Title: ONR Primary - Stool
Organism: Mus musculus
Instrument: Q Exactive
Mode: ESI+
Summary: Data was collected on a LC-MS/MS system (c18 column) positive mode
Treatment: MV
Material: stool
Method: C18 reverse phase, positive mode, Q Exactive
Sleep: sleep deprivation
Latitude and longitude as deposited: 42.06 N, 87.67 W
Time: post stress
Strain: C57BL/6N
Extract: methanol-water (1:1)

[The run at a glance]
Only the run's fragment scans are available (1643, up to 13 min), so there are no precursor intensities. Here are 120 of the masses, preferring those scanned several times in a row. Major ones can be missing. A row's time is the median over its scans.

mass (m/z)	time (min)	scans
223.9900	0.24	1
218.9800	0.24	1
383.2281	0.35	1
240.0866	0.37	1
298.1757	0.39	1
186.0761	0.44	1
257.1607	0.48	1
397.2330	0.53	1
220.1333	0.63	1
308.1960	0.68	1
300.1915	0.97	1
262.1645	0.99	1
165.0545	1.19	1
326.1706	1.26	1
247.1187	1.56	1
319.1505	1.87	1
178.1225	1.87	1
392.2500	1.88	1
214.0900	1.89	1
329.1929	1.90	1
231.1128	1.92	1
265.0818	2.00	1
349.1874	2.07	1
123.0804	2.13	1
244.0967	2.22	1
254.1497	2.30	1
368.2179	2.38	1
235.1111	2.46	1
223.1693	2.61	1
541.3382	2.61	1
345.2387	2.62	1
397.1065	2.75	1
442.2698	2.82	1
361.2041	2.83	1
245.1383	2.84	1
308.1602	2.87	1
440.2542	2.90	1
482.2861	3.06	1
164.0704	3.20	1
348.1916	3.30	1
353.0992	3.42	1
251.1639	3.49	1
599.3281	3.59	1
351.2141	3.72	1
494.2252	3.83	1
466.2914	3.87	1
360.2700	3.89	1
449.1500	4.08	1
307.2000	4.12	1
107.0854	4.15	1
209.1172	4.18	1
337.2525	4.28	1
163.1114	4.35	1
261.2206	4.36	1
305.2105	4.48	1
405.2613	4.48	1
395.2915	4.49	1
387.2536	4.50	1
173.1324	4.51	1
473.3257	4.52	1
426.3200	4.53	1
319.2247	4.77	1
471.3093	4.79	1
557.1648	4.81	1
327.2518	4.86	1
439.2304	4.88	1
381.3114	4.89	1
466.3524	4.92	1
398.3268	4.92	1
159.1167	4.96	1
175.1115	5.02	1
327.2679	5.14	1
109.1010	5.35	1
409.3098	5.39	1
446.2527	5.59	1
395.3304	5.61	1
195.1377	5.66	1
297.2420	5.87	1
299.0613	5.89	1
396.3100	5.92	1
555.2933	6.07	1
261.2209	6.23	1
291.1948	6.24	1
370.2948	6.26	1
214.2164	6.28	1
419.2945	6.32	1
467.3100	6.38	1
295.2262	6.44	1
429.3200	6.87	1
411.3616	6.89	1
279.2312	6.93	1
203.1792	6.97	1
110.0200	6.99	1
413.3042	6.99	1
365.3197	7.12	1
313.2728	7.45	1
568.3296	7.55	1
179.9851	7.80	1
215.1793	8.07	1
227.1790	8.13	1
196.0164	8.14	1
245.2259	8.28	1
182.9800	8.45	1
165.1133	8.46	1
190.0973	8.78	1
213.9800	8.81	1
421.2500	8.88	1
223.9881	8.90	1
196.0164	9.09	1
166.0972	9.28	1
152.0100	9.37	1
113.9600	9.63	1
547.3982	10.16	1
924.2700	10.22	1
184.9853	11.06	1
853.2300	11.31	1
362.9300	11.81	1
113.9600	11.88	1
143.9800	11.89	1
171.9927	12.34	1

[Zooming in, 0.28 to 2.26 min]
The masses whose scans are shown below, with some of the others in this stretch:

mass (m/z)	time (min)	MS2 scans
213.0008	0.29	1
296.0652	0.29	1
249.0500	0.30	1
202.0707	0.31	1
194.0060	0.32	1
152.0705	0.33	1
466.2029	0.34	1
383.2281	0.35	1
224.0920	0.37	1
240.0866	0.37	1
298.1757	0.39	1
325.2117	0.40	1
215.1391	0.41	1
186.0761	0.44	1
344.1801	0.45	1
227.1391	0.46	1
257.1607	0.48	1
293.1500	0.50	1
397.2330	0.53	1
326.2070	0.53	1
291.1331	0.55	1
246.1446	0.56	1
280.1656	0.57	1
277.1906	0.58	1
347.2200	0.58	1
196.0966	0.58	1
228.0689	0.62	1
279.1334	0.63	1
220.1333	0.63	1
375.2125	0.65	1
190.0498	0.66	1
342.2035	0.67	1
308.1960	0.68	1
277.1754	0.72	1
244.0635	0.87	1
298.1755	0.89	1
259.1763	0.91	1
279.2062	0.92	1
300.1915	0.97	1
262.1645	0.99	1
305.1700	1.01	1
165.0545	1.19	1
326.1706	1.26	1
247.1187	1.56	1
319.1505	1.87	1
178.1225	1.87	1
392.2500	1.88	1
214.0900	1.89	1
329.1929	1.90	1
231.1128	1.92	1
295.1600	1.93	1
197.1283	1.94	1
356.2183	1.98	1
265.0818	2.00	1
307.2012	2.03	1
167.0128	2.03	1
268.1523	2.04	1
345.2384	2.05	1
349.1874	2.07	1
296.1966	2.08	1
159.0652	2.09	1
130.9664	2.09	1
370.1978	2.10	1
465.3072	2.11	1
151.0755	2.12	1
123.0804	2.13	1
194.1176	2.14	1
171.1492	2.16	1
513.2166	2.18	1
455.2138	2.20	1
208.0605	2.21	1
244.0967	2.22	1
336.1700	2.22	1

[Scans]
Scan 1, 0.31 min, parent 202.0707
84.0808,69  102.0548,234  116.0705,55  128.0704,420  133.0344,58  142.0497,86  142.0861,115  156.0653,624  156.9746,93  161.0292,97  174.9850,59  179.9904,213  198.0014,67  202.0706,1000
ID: Ion C8H12NO5+, likely [M+H]+ of C8H11NO5; structure open. Estimated probability 0.71.
Peak assignments:
84.0808 C5H10N+
102.0548 C4H8NO2+
116.0705 C5H10NO2+
128.0704 C6H10NO2+
142.0497 C6H8NO3+
156.0653 C7H10NO3+
202.0706 C8H12NO5+ precursor

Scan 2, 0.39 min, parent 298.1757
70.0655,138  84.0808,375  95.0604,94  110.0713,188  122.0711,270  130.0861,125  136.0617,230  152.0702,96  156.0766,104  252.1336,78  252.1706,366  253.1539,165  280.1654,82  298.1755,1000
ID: Ion C14H24N3O4+, likely [M+H]+ of C14H23N3O4; structure open. Estimated probability 0.76.
Peak assignments:
70.0655 C4H8N+
84.0808 C5H10N+
95.0604 C5H7N2+
110.0713 C5H8N3+
122.0711 C6H8N3+
130.0861 C6H12NO2+
152.0702 C8H10NO2+
156.0766 C6H10N3O2+
252.1336 C12H18N3O3+
252.1706 C13H22N3O2+
253.1539 C13H21N2O3+
280.1654 C14H22N3O3+
298.1755 C14H24N3O4+ precursor

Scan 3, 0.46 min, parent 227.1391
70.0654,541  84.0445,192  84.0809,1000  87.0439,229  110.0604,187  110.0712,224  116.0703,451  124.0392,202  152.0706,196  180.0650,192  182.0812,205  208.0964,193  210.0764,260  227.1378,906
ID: Tentative composition C11H19N2O3+. Estimated probability 0.80.
Peak assignments:
70.0654 C4H8N+
84.0445 C4H6NO+
84.0809 C5H10N+
87.0439 C4H7O2+
110.0604 C6H8NO+
116.0703 C5H10NO2+
124.0392 C6H6NO2+
152.0706 C8H10NO2+
182.0812 C9H12NO3+
227.1378 C11H19N2O3+ precursor

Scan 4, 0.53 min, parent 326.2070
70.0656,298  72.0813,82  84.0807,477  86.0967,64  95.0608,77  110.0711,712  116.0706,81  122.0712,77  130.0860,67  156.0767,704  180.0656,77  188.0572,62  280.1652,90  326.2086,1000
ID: Ion C16H28N3O4+, likely [M+H]+ of C16H27N3O4; structure open. Estimated probability 0.85.
Peak assignments:
70.0656 C4H8N+
72.0813 C4H10N+
84.0807 C5H10N+
86.0967 C5H12N+
95.0608 C5H7N2+
110.0711 C5H8N3+
116.0706 C5H10NO2+
122.0712 C6H8N3+
130.0860 C6H12NO2+
156.0767 C6H10N3O2+
180.0656 C9H10NO3+
280.1652 C14H22N3O3+
326.2086 C16H28N3O4+ precursor
Candidates for C16H27N3O4 [M+H]+, with the chance of each:
O=C(CCCCCCCCCO)NC(Cc1cnc[nH]1)C(=O)O (in silico) 0.09
Leu-Pro-Pro, CC(C)CC(N)C(=O)N1CCCC1C(=O)N1CCCC1C(=O)O 0.03
none of these 0.88

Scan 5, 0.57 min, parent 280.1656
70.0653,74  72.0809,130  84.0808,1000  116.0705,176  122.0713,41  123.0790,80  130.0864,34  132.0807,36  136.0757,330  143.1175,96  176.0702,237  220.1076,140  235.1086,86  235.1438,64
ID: Ion formula C14H22N3O3+; adduct and structure open. Estimated probability 0.95.
Peak assignments:
70.0653 C4H8N+
72.0809 C4H10N+
84.0808 C5H10N+
116.0705 C5H10NO2+
122.0713 C6H8N3+
136.0757 C8H10NO+
143.1175 C7H15N2O+
176.0702 C10H10NO2+
220.1076 C11H14N3O2+
235.1086 C12H15N2O3+
235.1438 C13H19N2O2+

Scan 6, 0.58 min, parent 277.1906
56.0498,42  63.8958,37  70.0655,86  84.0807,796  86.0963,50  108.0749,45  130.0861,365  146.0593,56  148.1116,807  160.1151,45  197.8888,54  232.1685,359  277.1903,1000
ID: Ion formula C16H25N2O2+; adduct and structure open. Estimated probability 0.99.
Peak assignments:
56.0498 C3H6N+
70.0655 C4H8N+
84.0807 C5H10N+
86.0963 C5H12N+
130.0861 C6H12NO2+
146.0593 C9H8NO+
148.1116 C10H14N+
232.1685 C15H22NO+
277.1903 C16H25N2O2+ precursor

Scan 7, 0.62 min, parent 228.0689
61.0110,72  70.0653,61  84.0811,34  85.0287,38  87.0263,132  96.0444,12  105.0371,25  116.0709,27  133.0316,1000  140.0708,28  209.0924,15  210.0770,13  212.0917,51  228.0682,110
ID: Tentative composition C10H14NO3S+. Estimated probability 0.70.
Peak assignments:
61.0110 C2H5S+
70.0653 C4H8N+
87.0263 C4H7S+
133.0316 C5H9O2S+
228.0682 C10H14NO3S+ precursor
Candidates for C10H14NO3S [M]+, with the chance of each:
CSCCC(C(=O)O)[n+]1cccc(O)c1 (in silico) 0.17
none of these 0.83

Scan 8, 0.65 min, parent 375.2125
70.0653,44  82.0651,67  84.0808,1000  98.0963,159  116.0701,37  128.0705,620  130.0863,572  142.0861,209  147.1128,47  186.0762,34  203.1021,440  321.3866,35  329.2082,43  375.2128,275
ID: Best formula C17H30N2O7 as [M+H]+; not identified further.
Peak assignments:
70.0653 C4H8N+
82.0651 C5H8N+
84.0808 C5H10N+
98.0963 C6H12N+
128.0705 C6H10NO2+
130.0863 C6H12NO2+
142.0861 C7H12NO2+
147.1128 C6H15N2O2+
203.1021 C8H15N2O4+
329.2082 C16H29N2O5+
375.2128 C17H31N2O7+ precursor

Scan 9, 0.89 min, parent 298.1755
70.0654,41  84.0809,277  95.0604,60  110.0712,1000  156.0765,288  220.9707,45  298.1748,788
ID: Ion C14H24N3O4+, likely [M+H]+ of C14H23N3O4; structure open. Estimated probability 0.71. Class: Carboxylic acids and derivatives.
Peak assignments:
70.0654 C4H8N+
84.0809 C5H10N+
95.0604 C5H7N2+
110.0712 C5H8N3+
156.0765 C6H10N3O2+
298.1748 C14H24N3O4+ precursor

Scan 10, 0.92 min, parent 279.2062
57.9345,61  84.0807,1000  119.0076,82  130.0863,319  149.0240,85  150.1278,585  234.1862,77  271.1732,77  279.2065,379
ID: Ion formula C16H27N2O2+; adduct and structure open. Estimated probability 0.99. Class: Carboxylic acids and derivatives.
Peak assignments:
84.0807 C5H10N+
130.0863 C6H12NO2+
150.1278 C10H16N+
279.2065 C16H27N2O2+ precursor

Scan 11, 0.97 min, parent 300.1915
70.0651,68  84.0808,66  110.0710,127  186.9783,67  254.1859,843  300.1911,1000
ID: Ion formula C14H26N3O4+; adduct and structure open. Estimated probability 0.99.
Peak assignments:
70.0651 C4H8N+
84.0808 C5H10N+
110.0710 C5H8N3+
254.1859 C13H24N3O2+
300.1911 C14H26N3O4+ precursor

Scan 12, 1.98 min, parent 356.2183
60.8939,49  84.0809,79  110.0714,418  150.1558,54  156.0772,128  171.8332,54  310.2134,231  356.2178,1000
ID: Tentative composition C17H30N3O5+. This scan alone may not settle the call. Estimated probability 0.83.
Peak assignments:
84.0809 C5H10N+
110.0714 C5H8N3+
156.0772 C6H10N3O2+
310.2134 C16H28N3O3+
356.2178 C17H30N3O5+ precursor

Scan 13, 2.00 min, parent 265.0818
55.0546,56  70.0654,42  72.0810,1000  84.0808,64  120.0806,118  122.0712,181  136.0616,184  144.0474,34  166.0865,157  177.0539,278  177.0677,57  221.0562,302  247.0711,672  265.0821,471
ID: Tentative composition C12H13N2O5+. Estimated probability 0.64.
Peak assignments:
55.0546 C4H7+
70.0654 C4H8N+
120.0806 C8H10N+
166.0865 C9H12NO2+
177.0539 C10H9O3+
221.0562 C10H9N2O4+
247.0711 C12H11N2O4+
265.0821 C12H13N2O5+ precursor

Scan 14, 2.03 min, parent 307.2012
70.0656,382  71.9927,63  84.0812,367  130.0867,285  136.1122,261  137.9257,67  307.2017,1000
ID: Tentative composition C17H27N2O3+. The call may need more than this one scan. Estimated probability 0.51.
Peak assignments:
70.0656 C4H8N+
84.0812 C5H10N+
130.0867 C6H12NO2+
136.1122 C9H14N+
307.2017 C17H27N2O3+ precursor

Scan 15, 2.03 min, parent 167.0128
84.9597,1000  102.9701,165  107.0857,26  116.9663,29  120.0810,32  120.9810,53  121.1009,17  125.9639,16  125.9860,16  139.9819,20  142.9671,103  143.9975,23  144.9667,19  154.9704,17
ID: Likely calcium adduct ion: CaC5H7N2O2+. Estimated probability 0.86.

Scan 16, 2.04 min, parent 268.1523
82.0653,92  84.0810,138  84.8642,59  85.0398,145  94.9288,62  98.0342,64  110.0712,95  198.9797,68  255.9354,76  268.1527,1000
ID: Ion formula C12H23NNaO4+; adduct and structure open. Another ion of the same compound would help confirm this.

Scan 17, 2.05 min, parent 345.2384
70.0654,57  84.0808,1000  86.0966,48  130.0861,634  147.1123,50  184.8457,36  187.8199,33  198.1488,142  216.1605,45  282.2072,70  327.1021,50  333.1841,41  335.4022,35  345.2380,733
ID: Ion C17H33N2O5+, likely [M+H]+ of C17H32N2O5; structure open. Estimated probability 0.81.
Peak assignments:
70.0654 C4H8N+
84.0808 C5H10N+
86.0966 C5H12N+
130.0861 C6H12NO2+
147.1123 C6H15N2O2+
198.1488 C11H20NO2+
282.2072 C16H28NO3+
345.2380 C17H33N2O5+ precursor
Candidates for C17H32N2O5 [M+H]+, with the chance of each:
NCCCCC(NC(=O)CCCCCCCCCC(=O)O)C(=O)O (in silico) 0.15
none of these 0.85

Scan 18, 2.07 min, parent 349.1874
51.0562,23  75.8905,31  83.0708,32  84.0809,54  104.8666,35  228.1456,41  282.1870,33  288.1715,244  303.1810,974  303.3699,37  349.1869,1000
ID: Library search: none. Ranked ion formulas (unconfirmed): C17H25N4O4+ 0.13. Fragments with one fitting formula: 84.0809 C5H10N+.

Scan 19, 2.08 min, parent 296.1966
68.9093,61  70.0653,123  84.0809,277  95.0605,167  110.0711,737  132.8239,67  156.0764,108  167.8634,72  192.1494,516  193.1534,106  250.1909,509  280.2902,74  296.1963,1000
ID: Ion C15H26N3O3+, likely [M+H]+ of C15H25N3O3; structure open. Estimated probability 0.95. Class: Carboxylic acids and derivatives.
Peak assignments:
70.0653 C4H8N+
84.0809 C5H10N+
95.0605 C5H7N2+
110.0711 C5H8N3+
156.0764 C6H10N3O2+
192.1494 C11H18N3+
250.1909 C14H24N3O+
296.1963 C15H26N3O3+ precursor
Candidates for C15H25N3O3 [M+H]+, with the chance of each:
3-(1H-imidazol-5-yl)-2-(nonanoylamino)propanoic acid, CCCCCCCCC(=O)NC(Cc1cnc[nH]1)C(=O)O (in silico) 0.08
CC(C)CCCCCC(=O)NC(Cc1cnc[nH]1)C(=O)O (in silico) 0.04
His-C9:0, CCCCCCCCC(=O)NC(Cc1ncc[nH]1)C(=O)O 0.03
none of these 0.85

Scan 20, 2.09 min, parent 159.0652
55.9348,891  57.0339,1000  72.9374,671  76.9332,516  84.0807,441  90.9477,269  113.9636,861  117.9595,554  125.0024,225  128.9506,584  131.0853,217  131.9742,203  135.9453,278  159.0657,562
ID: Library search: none. Formula: undetermined. Fragments with one fitting formula: 57.0339 C3H5O+.

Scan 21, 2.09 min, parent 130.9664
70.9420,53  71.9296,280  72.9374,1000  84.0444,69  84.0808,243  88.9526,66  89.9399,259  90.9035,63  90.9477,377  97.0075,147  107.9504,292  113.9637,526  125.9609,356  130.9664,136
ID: Likely inorganic or metal-containing ion. Estimated probability 0.80.

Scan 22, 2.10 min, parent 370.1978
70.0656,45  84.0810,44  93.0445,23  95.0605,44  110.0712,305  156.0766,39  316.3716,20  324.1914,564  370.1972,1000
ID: Ion C17H28N3O6+, likely [M+H]+ of C17H27N3O6; structure open. Estimated probability 0.88.
Peak assignments:
70.0656 C4H8N+
84.0810 C5H10N+
93.0445 C5H5N2+
95.0605 C5H7N2+
110.0712 C5H8N3+
156.0766 C6H10N3O2+
324.1914 C16H26N3O4+
370.1972 C17H28N3O6+ precursor
Candidates for C17H27N3O6 [M+H]+, with the chance of each:
O=C(O)CCCCCCCCC(O)C(=O)NC(Cc1cnc[nH]1)C(=O)O (in silico) 0.09
O=C(O)CCCCCCCC(O)CC(=O)NC(Cc1cnc[nH]1)C(=O)O (in silico) 0.05
none of these 0.86

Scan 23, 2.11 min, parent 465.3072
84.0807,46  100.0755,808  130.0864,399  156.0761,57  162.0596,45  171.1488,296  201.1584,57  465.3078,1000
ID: Tentative composition C24H41N4O5+. This scan alone may not settle the call. Estimated probability 0.74.
Peak assignments:
84.0807 C5H10N+
100.0755 C5H10NO+
130.0864 C6H12NO2+
156.0761 C6H10N3O2+
171.1488 C9H19N2O+
465.3078 C24H41N4O5+ precursor

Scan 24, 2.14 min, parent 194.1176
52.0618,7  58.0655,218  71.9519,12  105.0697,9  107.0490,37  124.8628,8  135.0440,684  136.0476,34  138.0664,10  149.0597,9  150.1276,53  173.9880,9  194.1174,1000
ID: [M]+ of C11H16NO2; a weak lead is (4-carboxyphenyl)methyl-trimethylazanium, C[N+](C)(C)Cc1ccc(C(=O)O)cc1 or something close to it. Estimated probability 0.52.
Peak assignments:
58.0655 C3H8N+
107.0490 C7H7O+
135.0440 C8H7O2+
150.1276 C10H16N+
194.1174 C11H16NO2+ precursor
Candidates for C11H16NO2 [M]+, with the chance of each:
(4-carboxyphenyl)methyl-trimethylazanium, C[N+](C)(C)Cc1ccc(C(=O)O)cc1 0.50
(3-carboxyphenyl)methyl-trimethylazanium, C[N+](C)(C)Cc1cccc(C(=O)O)c1 0.06
none of these 0.44

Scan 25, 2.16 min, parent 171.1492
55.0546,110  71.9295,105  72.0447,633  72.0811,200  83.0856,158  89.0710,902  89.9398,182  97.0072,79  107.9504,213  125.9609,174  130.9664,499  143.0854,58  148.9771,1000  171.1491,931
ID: Tentative composition C9H19N2O+.

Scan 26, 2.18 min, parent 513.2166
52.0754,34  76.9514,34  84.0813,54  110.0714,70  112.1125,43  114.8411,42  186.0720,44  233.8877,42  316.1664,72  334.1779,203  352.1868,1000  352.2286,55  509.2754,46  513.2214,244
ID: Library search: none. Formula: undetermined. Fragments with one fitting formula: 110.0714 C5H8N3+, 84.0813 C5H10N+.

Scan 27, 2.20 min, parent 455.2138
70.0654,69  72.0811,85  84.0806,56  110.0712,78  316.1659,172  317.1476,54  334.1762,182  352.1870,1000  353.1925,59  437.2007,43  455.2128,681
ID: Tentative composition C20H31N4O8+. Another ion of the same compound would help confirm this. Estimated probability 0.66.
Peak assignments:
70.0654 C4H8N+
72.0811 C4H10N+
84.0806 C5H10N+
110.0712 C5H8N3+
316.1659 C17H22N3O3+
334.1762 C17H24N3O4+
352.1870 C17H26N3O5+
455.2128 C20H31N4O8+ precursor

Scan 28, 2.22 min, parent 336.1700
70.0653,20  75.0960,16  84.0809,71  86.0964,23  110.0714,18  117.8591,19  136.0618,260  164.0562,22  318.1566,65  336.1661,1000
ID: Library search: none. Ranked ion formulas (unconfirmed): C12H26N5O4S+ 0.46. Fragments with one fitting formula: 136.0618 C5H6N5+, 110.0714 C5H8N3+, 86.0964 C5H12N+, 84.0809 C5H10N+, 70.0653 C4H8N+. Possible markers: 136.0618 (protonated adenine), 84.0809 (lysine or pipecolate immonium).

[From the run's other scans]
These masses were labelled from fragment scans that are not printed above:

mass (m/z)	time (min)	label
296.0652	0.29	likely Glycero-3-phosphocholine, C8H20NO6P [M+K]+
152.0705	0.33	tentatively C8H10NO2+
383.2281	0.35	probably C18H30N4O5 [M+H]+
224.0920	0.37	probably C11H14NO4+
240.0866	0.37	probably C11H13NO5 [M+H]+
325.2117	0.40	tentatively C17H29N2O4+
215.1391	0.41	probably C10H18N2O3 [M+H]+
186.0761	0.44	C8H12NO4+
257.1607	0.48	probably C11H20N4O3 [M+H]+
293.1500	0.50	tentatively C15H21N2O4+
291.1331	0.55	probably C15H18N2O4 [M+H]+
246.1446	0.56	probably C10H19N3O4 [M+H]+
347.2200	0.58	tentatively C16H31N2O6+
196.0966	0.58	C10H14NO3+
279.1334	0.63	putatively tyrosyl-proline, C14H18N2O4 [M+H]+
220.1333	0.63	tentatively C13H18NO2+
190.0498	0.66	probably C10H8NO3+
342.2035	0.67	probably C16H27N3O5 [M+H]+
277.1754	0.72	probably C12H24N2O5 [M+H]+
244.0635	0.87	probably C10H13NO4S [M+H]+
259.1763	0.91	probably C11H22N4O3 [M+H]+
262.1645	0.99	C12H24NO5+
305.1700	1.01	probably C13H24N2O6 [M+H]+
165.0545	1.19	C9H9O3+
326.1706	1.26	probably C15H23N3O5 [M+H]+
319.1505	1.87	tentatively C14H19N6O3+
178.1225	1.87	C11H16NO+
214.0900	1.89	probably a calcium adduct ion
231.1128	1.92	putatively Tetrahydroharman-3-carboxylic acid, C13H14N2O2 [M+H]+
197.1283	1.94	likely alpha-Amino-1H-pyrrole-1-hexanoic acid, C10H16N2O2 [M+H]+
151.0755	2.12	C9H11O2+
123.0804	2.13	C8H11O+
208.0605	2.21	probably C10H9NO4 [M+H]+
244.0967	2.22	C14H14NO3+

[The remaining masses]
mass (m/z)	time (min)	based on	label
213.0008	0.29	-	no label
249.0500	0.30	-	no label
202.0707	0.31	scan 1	probably C8H11NO5 [M+H]+
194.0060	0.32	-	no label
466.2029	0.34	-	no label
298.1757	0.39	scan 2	probably C14H23N3O4 [M+H]+
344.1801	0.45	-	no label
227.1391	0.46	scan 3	tentatively C11H19N2O3+
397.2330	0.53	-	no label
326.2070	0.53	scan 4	probably C16H27N3O4 [M+H]+
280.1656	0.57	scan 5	C14H22N3O3+
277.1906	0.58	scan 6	C16H25N2O2+
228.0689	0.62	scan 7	tentatively C10H14NO3S+
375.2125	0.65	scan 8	probably C17H30N2O7 [M+H]+
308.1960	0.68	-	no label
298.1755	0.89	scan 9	probably C14H23N3O4 [M+H]+
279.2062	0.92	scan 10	C16H27N2O2+
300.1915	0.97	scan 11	C14H26N3O4+
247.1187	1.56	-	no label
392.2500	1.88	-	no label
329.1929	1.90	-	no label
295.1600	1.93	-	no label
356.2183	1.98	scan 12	tentatively C17H30N3O5+
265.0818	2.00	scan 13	tentatively C12H13N2O5+
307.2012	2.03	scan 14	tentatively C17H27N2O3+
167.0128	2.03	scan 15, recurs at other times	probably a calcium adduct ion (perhaps background, or a peak's tail)
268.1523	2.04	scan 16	probably C12H23NNaO4+
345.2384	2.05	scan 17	probably C17H32N2O5 [M+H]+
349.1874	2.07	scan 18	no label
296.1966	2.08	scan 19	probably C15H25N3O3 [M+H]+
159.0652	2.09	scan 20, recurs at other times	no label (perhaps background, or a peak's tail)
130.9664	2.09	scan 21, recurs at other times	probably an inorganic or metal-containing ion (perhaps background, or a peak's tail)
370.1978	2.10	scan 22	probably C17H27N3O6 [M+H]+
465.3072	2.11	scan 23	tentatively C24H41N4O5+
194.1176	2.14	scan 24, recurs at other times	tentatively (4-carboxyphenyl)methyl-trimethylazanium or an isomer, C11H16NO2 [M]+, usually a lab contaminant (perhaps background, or a peak's tail)
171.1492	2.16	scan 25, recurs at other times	tentatively C9H19N2O+ (perhaps background, or a peak's tail)
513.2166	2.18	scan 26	no label
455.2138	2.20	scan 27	tentatively C20H31N4O8+
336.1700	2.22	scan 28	no label